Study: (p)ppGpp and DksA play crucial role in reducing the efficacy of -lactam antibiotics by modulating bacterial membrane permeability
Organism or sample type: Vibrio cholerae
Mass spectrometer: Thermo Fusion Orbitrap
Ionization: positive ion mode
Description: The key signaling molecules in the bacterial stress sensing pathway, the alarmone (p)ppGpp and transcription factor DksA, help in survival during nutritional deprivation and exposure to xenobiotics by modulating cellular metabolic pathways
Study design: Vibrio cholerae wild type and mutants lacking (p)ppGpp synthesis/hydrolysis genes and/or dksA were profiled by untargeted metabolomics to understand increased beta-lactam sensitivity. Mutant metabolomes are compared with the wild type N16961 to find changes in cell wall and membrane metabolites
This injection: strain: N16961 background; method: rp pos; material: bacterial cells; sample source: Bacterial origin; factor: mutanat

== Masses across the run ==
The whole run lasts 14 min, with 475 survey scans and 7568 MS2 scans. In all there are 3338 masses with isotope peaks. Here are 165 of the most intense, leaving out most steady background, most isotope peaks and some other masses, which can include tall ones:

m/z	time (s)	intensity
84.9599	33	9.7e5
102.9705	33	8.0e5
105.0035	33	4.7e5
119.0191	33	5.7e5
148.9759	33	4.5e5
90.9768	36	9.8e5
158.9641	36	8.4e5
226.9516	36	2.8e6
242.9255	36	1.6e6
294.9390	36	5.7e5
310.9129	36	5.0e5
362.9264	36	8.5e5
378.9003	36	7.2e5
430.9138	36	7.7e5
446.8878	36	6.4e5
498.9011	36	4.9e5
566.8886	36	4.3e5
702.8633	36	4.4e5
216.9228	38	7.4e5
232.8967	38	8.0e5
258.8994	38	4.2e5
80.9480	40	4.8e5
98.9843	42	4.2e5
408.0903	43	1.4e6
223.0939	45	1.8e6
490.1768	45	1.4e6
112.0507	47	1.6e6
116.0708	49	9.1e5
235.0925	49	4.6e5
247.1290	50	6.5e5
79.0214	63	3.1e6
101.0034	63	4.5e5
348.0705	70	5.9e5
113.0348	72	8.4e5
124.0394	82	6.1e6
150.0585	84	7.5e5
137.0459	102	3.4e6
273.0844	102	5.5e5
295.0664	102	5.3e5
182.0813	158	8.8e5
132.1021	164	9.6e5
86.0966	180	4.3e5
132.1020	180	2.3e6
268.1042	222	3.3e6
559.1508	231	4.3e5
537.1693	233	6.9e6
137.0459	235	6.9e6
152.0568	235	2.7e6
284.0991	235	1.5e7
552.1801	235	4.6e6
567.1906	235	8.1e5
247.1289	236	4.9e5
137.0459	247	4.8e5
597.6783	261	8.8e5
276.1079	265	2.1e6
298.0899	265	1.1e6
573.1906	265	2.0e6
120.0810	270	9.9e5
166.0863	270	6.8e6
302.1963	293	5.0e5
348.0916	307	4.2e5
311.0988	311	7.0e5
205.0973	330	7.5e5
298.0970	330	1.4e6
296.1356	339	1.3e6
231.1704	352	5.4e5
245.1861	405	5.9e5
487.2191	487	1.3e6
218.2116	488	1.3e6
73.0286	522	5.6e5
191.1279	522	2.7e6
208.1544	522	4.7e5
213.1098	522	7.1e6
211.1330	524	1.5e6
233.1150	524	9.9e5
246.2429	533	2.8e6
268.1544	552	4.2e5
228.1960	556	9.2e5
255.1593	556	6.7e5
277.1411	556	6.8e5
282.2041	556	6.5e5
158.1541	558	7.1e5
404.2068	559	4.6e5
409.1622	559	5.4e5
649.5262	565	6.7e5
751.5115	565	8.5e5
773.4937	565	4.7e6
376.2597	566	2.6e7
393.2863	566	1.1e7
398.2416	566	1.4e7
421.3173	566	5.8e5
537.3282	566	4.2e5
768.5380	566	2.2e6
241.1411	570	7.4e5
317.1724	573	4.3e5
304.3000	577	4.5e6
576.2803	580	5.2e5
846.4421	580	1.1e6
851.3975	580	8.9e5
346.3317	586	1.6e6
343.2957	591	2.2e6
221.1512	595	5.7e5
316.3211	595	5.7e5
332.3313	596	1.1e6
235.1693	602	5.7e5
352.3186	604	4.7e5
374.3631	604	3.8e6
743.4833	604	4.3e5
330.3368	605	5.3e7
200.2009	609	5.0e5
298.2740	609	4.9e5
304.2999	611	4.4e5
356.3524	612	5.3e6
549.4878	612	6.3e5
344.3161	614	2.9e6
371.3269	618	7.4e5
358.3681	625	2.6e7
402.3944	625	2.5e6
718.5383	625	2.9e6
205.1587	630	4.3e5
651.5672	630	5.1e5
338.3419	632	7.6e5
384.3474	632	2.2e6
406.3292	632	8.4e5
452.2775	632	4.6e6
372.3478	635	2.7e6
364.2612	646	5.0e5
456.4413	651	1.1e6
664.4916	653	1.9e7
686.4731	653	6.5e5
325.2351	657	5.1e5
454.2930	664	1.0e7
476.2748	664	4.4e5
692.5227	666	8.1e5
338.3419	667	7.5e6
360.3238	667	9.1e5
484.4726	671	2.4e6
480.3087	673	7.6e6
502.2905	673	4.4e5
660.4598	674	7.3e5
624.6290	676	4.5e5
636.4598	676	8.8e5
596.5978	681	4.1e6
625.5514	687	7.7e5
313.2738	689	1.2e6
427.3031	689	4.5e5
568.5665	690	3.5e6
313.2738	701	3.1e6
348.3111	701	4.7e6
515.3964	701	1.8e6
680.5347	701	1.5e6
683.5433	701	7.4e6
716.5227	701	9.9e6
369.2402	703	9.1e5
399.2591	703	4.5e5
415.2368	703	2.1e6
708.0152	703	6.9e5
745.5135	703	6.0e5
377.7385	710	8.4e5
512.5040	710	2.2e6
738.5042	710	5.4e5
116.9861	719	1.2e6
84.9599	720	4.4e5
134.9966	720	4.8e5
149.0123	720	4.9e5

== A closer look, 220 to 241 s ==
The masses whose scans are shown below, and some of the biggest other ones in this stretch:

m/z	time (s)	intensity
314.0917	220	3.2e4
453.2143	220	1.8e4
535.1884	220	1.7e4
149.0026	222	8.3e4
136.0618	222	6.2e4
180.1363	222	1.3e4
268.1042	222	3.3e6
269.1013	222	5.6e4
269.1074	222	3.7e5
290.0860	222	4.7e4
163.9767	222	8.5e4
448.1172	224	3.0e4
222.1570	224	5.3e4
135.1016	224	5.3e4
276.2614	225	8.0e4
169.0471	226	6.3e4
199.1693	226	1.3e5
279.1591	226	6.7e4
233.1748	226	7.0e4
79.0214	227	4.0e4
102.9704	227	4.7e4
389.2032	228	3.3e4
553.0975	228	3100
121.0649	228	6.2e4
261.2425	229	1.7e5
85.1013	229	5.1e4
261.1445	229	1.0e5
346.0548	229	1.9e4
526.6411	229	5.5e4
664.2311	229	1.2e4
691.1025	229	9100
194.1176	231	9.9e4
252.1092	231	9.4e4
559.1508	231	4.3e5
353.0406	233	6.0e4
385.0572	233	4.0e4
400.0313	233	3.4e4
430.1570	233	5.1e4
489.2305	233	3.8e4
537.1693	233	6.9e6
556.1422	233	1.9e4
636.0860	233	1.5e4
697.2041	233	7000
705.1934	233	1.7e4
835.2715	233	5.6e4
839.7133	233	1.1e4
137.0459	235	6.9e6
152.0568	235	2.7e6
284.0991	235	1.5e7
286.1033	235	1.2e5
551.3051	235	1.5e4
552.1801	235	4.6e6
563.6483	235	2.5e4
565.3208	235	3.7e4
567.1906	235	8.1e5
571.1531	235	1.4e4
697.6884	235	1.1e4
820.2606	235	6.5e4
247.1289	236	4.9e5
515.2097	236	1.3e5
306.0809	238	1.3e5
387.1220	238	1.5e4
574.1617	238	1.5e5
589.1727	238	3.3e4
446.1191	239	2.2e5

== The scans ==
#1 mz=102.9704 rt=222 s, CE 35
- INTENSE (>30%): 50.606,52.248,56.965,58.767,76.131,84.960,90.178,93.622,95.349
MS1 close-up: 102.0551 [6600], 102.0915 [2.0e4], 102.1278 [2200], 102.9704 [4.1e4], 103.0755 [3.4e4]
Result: Reads as inorganic or metal-containing ion.

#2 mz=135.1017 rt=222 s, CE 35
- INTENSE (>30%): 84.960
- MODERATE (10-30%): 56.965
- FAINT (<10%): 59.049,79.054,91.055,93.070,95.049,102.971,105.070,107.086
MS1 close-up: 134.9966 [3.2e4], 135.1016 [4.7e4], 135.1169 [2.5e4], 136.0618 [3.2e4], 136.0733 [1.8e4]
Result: Ion formula probably C6H15O3+. Much of the strong signal is not assigned to this ion. The spectrum may be mixed.

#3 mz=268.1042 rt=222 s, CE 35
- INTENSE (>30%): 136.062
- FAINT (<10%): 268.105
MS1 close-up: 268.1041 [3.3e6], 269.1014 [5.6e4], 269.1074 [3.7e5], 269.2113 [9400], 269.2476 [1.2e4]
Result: Ion C10H14N5O4+, likely [M+H]+ of C10H13N5O4; structure open. This scan alone may not settle the call.
Assigned peaks:
268.105 C10H14N5O4+ (precursor)
136.062 C5H6N5+
Candidates for C10H13N5O4 [M+H]+, with the chance of each:
Adenosine, Nc1ncnc2c1ncn2C1OC(CO)C(O)C1O (31%)
2-(hydroxymethyl)-5-(2-imino-1H-purin-9-yl)oxolane-3,4-diol, N=c1nc2c(c[nH]1)ncn2C1OC(CO)C(O)C1O (4%)
not listed (65%)

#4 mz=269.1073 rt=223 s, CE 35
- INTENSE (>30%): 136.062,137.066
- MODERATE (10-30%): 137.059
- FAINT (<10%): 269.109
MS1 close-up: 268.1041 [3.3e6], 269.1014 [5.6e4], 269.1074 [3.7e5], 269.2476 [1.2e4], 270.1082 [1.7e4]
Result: Ion C10H14N5O4+, likely [M+H]+ of C10H13N5O4; structure open. What was isolated is the M+1 isotope of that ion.

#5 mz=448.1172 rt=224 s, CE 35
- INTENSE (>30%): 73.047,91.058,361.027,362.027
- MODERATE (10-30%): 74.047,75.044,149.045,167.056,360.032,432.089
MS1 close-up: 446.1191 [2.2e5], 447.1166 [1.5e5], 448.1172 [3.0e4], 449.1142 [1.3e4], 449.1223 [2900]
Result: Reads as metal adduct ion.

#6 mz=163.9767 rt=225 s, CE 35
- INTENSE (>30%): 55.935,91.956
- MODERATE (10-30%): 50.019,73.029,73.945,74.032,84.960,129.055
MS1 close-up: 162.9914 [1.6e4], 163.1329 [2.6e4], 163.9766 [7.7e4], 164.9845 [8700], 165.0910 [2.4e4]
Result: Reads as inorganic or metal-containing ion.

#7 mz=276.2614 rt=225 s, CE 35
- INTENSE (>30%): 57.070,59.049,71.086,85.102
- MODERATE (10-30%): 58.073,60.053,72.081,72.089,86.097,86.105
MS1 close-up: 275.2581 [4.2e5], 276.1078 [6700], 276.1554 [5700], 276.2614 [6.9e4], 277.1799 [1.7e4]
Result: Fragments with one fitting formula: 72.081 C4H10N+, 71.086 C5H11+, 59.049 C3H7O+, 57.070 C4H9+.

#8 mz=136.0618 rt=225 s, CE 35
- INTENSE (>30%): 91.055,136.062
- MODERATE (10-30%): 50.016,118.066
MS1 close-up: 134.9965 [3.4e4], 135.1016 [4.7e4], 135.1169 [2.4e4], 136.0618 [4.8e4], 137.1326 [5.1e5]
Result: Appears at about the same time as scan 3, which has this ion among its fragments, so it may be a piece formed before the scan. Going by this scan only: Ion formula probably C5H6N5+. Possibly formed in the source.

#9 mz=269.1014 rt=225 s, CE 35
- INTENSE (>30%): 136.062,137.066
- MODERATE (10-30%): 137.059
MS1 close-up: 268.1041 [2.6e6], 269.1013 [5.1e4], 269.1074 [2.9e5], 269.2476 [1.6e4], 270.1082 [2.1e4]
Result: Fragments with one fitting formula: 136.062 C5H6N5+. The spectrum may be mixed.

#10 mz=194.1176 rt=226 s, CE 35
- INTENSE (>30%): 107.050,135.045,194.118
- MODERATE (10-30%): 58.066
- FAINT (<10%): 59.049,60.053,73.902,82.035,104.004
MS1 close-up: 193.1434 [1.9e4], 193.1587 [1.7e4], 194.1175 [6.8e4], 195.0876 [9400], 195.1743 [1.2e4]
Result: Tentatively (4-carboxyphenyl)methyl-trimethylazanium, C[N+](C)(C)Cc1ccc(C(=O)O)cc1 (C11H16NO2, [M]+).
Assigned peaks:
194.118 C11H16NO2+ (precursor)
135.045 C8H7O2+ loss of C3H9N
107.050 C7H7O+ loss of C4H9NO
59.049 C3H7O+
58.066 C3H8N+
Candidates for C11H16NO2 [M]+, with the chance of each:
(4-carboxyphenyl)methyl-trimethylazanium, C[N+](C)(C)Cc1ccc(C(=O)O)cc1 (56%)
(3-carboxyphenyl)methyl-trimethylazanium, C[N+](C)(C)Cc1cccc(C(=O)O)c1 (6%)
not listed (38%)

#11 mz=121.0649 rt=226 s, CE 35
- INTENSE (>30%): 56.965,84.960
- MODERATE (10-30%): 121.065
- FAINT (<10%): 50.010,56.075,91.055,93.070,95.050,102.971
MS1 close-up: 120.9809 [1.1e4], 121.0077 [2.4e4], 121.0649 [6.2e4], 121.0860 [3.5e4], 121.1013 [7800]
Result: Ion formula probably C8H9O+. This spectrum alone may not be enough to confirm it. Much of the strong signal is not assigned to this ion. The spectrum may be mixed.

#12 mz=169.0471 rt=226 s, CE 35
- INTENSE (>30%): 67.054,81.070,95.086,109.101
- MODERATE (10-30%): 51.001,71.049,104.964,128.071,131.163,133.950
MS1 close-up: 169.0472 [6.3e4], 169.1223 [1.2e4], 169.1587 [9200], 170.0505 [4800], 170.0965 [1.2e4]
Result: The ion is C6H10NaO4+. This scan alone may not settle the call. Much of the strong signal is not assigned to this ion.

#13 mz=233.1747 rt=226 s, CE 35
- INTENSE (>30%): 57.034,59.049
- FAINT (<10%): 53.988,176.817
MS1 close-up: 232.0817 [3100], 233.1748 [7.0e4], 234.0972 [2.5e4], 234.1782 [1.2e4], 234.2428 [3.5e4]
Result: Ion formula probably C12H25O4+.
Assigned peaks:
59.049 C3H7O+
57.034 C3H5O+
Candidates, with the chance of each:
Tetrapropylene glycol, CC(O)COC(C)COC(C)COC(C)CO as [M+H-H2O]+ (6%)
3-[3-(3-prop-2-enoxypropoxy)propoxy]propan-1-ol, C=CCOCCCOCCCOCCCO as [M+H]+ (6%)
CC=COC(C)COCC(C)OCC(C)O as [M+H]+ (in silico) (3%)
not listed (85%)

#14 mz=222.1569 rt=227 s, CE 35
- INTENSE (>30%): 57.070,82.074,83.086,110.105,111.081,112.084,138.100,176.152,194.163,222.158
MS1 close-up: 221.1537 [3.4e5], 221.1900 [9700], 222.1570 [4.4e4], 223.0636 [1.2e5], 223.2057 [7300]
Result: The ion is C14H21O2+. What was isolated is the M+1 isotope of that ion.

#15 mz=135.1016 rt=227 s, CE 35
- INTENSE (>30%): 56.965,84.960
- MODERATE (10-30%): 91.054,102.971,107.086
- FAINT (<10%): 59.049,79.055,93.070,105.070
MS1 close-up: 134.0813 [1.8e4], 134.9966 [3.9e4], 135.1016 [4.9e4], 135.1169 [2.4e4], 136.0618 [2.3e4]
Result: Ion formula probably C6H15O3+. Much of the strong signal is not assigned to this ion. The spectrum may be mixed.

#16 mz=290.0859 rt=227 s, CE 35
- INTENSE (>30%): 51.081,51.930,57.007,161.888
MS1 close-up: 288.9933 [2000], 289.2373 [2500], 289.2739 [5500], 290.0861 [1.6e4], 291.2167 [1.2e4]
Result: Elutes with scan 3, and the two masses fit one molecule, C10H13N5O4, as [M+H]+ there and [M+Na]+ here. The ion is then C10H13N5NaO4+.

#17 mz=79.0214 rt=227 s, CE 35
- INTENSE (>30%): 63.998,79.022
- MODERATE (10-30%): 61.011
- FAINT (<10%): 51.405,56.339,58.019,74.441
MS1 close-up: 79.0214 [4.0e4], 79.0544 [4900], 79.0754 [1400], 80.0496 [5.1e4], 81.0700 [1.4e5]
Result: Tentatively Dimethyl sulfoxide, C[S+](C)[O-] or a related isomer (C2H6OS, [M+H]+).
Assigned peaks:
79.022 C2H7OS+ (precursor)
61.011 C2H5S+ loss of H2O
Candidates for C2H6OS [M+H]+, with the chance of each:
Dimethyl sulfoxide, C[S+](C)[O-] (47%)
2-Mercaptoethanol, OCCS (17%)
1-sulfanylethanol, CC(O)S (5%)
not listed (31%)

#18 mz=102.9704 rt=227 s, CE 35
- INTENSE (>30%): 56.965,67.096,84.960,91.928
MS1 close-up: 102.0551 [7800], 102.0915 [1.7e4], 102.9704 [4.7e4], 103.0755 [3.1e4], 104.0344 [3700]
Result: Reads as inorganic or metal-containing ion.

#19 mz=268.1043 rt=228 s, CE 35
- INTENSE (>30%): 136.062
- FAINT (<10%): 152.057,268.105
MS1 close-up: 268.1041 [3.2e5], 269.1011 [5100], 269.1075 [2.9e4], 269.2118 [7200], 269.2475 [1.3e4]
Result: Tentatively Adenosine, Nc1ncnc2c1ncn2C1OC(CO)C(O)C1O (C10H13N5O4, [M+H]+).
Assigned peaks:
268.105 C10H14N5O4+ (precursor)
136.062 C5H6N5+
Candidates for C10H13N5O4 [M+H]+, with the chance of each:
Adenosine, Nc1ncnc2c1ncn2C1OC(CO)C(O)C1O (58%)
not listed (42%)

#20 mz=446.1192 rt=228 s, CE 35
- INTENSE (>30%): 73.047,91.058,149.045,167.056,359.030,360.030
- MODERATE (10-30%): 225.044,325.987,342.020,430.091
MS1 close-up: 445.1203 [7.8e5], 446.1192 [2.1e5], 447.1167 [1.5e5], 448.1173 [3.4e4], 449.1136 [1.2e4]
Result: Reads as siloxane background ion.

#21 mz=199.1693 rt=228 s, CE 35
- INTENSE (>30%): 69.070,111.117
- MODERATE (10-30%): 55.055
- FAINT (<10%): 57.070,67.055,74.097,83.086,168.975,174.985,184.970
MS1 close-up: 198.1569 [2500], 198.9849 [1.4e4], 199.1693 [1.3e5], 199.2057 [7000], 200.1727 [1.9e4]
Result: Ion C12H23O2+, likely [M+H]+ of C12H22O2; structure open.
Assigned peaks:
111.117 C8H15+ loss of C4H8O2
83.086 C6H11+
69.070 C5H9+
57.070 C4H9+
55.055 C4H7+

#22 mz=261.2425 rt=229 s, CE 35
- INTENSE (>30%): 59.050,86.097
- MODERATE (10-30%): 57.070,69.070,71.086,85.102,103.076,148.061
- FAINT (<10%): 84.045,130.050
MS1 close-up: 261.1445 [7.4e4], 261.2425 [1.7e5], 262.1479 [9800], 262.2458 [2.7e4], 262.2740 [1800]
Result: Fragments with one fitting formula: 103.076 C5H11O2+, 85.102 C6H13+, 71.086 C5H11+, 59.050 C3H7O+, 57.070 C4H9+.

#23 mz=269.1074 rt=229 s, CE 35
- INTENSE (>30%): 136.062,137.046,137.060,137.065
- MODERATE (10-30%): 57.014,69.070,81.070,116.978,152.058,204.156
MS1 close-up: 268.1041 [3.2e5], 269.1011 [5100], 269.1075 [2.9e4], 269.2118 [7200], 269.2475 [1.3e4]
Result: Tentatively Adenosine, Nc1ncnc2c1ncn2C1OC(CO)C(O)C1O (C10H13N5O4, [M+H]+). What was isolated is the M+1 isotope of that ion.

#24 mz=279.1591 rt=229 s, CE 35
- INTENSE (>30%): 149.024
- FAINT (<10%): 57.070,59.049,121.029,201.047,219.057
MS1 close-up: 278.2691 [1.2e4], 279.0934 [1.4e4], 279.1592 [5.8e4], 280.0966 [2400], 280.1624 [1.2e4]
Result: [M+H]+ of C16H22O4; probably Dibutyl phthalate, CCCCOC(=O)c1ccccc1C(=O)OCCCC or a near isomer.
Assigned peaks:
149.024 C8H5O3+
121.029 C7H5O2+
57.070 C4H9+

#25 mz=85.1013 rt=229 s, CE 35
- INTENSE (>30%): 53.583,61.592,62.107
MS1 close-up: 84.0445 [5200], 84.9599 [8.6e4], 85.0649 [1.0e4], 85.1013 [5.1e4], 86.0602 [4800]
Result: Ion formula probably C6H13+. This scan alone may not settle the call. Much of the strong signal is not assigned to this ion. The spectrum may be mixed.

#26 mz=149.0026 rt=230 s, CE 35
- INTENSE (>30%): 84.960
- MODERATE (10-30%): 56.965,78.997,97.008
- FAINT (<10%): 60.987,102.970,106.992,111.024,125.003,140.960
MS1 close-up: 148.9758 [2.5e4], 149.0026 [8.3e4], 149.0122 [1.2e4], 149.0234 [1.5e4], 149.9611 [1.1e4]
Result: Probably not a sample metabolite as such: calcium adduct ion, CaC5H5N2O+.

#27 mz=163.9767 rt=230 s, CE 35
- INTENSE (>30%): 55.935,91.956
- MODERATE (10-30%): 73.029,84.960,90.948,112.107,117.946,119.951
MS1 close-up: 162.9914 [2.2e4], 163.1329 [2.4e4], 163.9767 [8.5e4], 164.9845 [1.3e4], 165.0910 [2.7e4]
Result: Reads as inorganic or metal-containing ion.

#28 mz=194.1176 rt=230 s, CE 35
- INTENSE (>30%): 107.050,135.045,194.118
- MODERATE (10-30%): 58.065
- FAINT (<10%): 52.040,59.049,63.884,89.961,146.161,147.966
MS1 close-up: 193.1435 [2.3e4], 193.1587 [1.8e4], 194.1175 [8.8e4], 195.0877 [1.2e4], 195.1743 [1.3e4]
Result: Tentatively (4-carboxyphenyl)methyl-trimethylazanium, C[N+](C)(C)Cc1ccc(C(=O)O)cc1 (C11H16NO2, [M]+).
Assigned peaks:
194.118 C11H16NO2+ (precursor)
135.045 C8H7O2+ loss of C3H9N
107.050 C7H7O+ loss of C4H9NO
58.065 C3H8N+
Candidates for C11H16NO2 [M]+, with the chance of each:
(4-carboxyphenyl)methyl-trimethylazanium, C[N+](C)(C)Cc1ccc(C(=O)O)cc1 (56%)
(3-carboxyphenyl)methyl-trimethylazanium, C[N+](C)(C)Cc1cccc(C(=O)O)c1 (6%)
not listed (38%)

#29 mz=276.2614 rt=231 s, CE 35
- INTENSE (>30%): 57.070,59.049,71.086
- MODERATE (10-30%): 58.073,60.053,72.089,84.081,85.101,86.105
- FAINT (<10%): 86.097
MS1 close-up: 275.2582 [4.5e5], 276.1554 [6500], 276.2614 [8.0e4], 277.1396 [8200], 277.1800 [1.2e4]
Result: Fragments with one fitting formula: 71.086 C5H11+, 59.049 C3H7O+, 57.070 C4H9+.

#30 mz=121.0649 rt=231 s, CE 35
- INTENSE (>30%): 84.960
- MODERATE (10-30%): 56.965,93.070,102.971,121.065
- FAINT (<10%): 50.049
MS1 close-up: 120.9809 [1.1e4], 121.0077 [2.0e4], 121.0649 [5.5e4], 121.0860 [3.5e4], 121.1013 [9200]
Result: Ion formula probably C8H9O+. This spectrum alone may not be enough to confirm it. Much of the strong signal is not assigned to this ion. The spectrum may be mixed.

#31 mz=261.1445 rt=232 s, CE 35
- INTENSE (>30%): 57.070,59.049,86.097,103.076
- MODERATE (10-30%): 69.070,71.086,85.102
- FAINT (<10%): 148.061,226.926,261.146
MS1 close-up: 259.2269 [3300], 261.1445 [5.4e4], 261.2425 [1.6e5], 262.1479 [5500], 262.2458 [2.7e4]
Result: Ion C11H21N2O5+, likely [M+H]+ of C11H20N2O5; structure open. The spectrum may be mixed.
Assigned peaks:
261.146 C11H21N2O5+ (precursor)
148.061 C5H10NO4+
103.076 C5H11O2+
86.097 C5H12N+
85.102 C6H13+
71.086 C5H11+
69.070 C5H9+
59.049 C3H7O+
57.070 C4H9+
Candidates for C11H20N2O5 [M+H]+, with the chance of each:
Isoleucylglutamate, CCC(C)C(N)C(=O)NC(CCC(=O)O)C(=O)O (15%)
Leu-Glu, CC(C)CC(N)C(=O)NC(CCC(=O)O)C(=O)O (14%)
not listed (71%)

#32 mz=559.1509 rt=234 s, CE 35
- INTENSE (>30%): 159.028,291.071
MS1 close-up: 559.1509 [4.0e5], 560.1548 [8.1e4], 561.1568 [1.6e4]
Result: The ion is C20H24N8NaO10+.
Assigned peaks:
291.071 C10H12N4NaO5+
159.028 C5H4N4NaO+

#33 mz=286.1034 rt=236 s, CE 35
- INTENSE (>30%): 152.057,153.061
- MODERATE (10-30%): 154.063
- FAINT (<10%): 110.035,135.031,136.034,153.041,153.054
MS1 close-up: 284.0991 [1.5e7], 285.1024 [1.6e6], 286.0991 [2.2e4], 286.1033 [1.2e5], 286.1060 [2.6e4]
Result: Mass differences fit C5H8O4 to 154.063. Fragments with one fitting formula: 135.031 C5H3N4O+.

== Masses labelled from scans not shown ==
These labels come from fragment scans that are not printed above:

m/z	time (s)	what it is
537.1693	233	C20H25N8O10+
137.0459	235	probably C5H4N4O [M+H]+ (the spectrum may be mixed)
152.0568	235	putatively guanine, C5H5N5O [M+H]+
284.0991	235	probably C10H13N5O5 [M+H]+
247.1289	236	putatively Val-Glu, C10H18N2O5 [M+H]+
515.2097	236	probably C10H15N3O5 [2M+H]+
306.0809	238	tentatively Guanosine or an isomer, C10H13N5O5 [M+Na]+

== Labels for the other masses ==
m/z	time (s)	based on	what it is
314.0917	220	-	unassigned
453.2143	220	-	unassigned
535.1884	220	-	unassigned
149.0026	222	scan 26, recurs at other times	probably a calcium adduct ion (perhaps background, or a peak's tail)
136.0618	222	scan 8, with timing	C5H6N5+, probably an in-source fragment of the molecule that gives 268.1042 (tentatively Adenosine)
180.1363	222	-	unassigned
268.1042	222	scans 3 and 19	tentatively Adenosine, C10H13N5O4 [M+H]+
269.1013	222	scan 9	unassigned
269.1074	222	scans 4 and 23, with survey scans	probably an isotope peak of 268.1042
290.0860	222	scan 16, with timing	probably [M+Na]+ of the molecule that gives 268.1042 (tentatively Adenosine)
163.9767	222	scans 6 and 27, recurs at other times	probably an inorganic or metal-containing ion (perhaps background, or a peak's tail)
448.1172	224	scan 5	probably a metal adduct ion
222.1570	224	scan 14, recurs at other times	perhaps an isotope peak of C14H21O2+ (perhaps background, or a peak's tail)
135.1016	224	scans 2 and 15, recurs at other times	tentatively C6H15O3+ (the spectrum may be mixed) (perhaps background, or a peak's tail)
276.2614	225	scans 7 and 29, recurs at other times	unassigned (perhaps background, or a peak's tail)
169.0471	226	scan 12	probably C6H10NaO4+ (the spectrum may be mixed)
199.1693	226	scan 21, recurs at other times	probably C12H22O2 [M+H]+ (perhaps background, or a peak's tail)
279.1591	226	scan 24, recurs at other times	likely Dibutyl phthalate or an isomer, C16H22O4 [M+H]+, usually a lab contaminant (perhaps background, or a peak's tail)
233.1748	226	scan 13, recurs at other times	tentatively C12H25O4+ (perhaps background, or a peak's tail)
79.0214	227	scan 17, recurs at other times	tentatively Dimethyl sulfoxide or an isomer, C2H6OS [M+H]+, usually a lab contaminant (perhaps background, or a peak's tail)
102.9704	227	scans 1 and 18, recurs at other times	probably an inorganic or metal-containing ion (perhaps background, or a peak's tail)
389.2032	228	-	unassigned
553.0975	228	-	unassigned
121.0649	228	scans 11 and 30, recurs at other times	tentatively C8H9O+ (the spectrum may be mixed) (perhaps background, or a peak's tail)
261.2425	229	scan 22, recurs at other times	unassigned (perhaps background, or a peak's tail)
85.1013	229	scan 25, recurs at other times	tentatively C6H13+ (the spectrum may be mixed) (perhaps background, or a peak's tail)
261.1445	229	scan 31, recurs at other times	probably C11H20N2O5 [M+H]+ (the spectrum may be mixed) (perhaps background, or a peak's tail)
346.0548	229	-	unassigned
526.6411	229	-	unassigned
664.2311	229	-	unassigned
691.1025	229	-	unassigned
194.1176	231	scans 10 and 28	tentatively (4-carboxyphenyl)methyl-trimethylazanium, C11H16NO2 [M]+, usually a lab contaminant
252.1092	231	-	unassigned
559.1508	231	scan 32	C20H24N8NaO10+
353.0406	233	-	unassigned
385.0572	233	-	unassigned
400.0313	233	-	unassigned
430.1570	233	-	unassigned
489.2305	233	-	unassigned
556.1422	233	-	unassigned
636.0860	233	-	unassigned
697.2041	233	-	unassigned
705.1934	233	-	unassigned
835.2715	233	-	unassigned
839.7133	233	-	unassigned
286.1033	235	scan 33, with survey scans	probably an isotope peak of 284.0991
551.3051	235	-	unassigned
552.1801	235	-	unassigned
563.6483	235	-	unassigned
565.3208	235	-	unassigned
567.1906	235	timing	probably [2M+H]+ of the molecule that gives 284.0991 (C10H13N5O5)
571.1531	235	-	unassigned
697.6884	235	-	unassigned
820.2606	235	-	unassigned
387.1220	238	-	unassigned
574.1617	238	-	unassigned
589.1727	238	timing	probably [2M+Na]+ of the molecule that gives 306.0809 (tentatively Guanosine or an isomer)
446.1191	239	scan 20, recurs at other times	probably a siloxane background ion (perhaps background, or a peak's tail)

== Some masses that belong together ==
- At 222 s, 3 masses probably come from one molecule, tentatively Adenosine (C10H13N5O4): 268.1042 [M+H]+, 290.0860 [M+Na]+ and 136.0618 fragment.
- At 235 s, 2 masses probably come from one molecule, C10H13N5O5: 284.0991 [M+H]+ and 567.1906 [2M+H]+.
- At 238 s, 2 masses probably come from one molecule, tentatively Guanosine or an isomer (C10H13N5O5): 306.0809 [M+Na]+ and 589.1727 [2M+Na]+.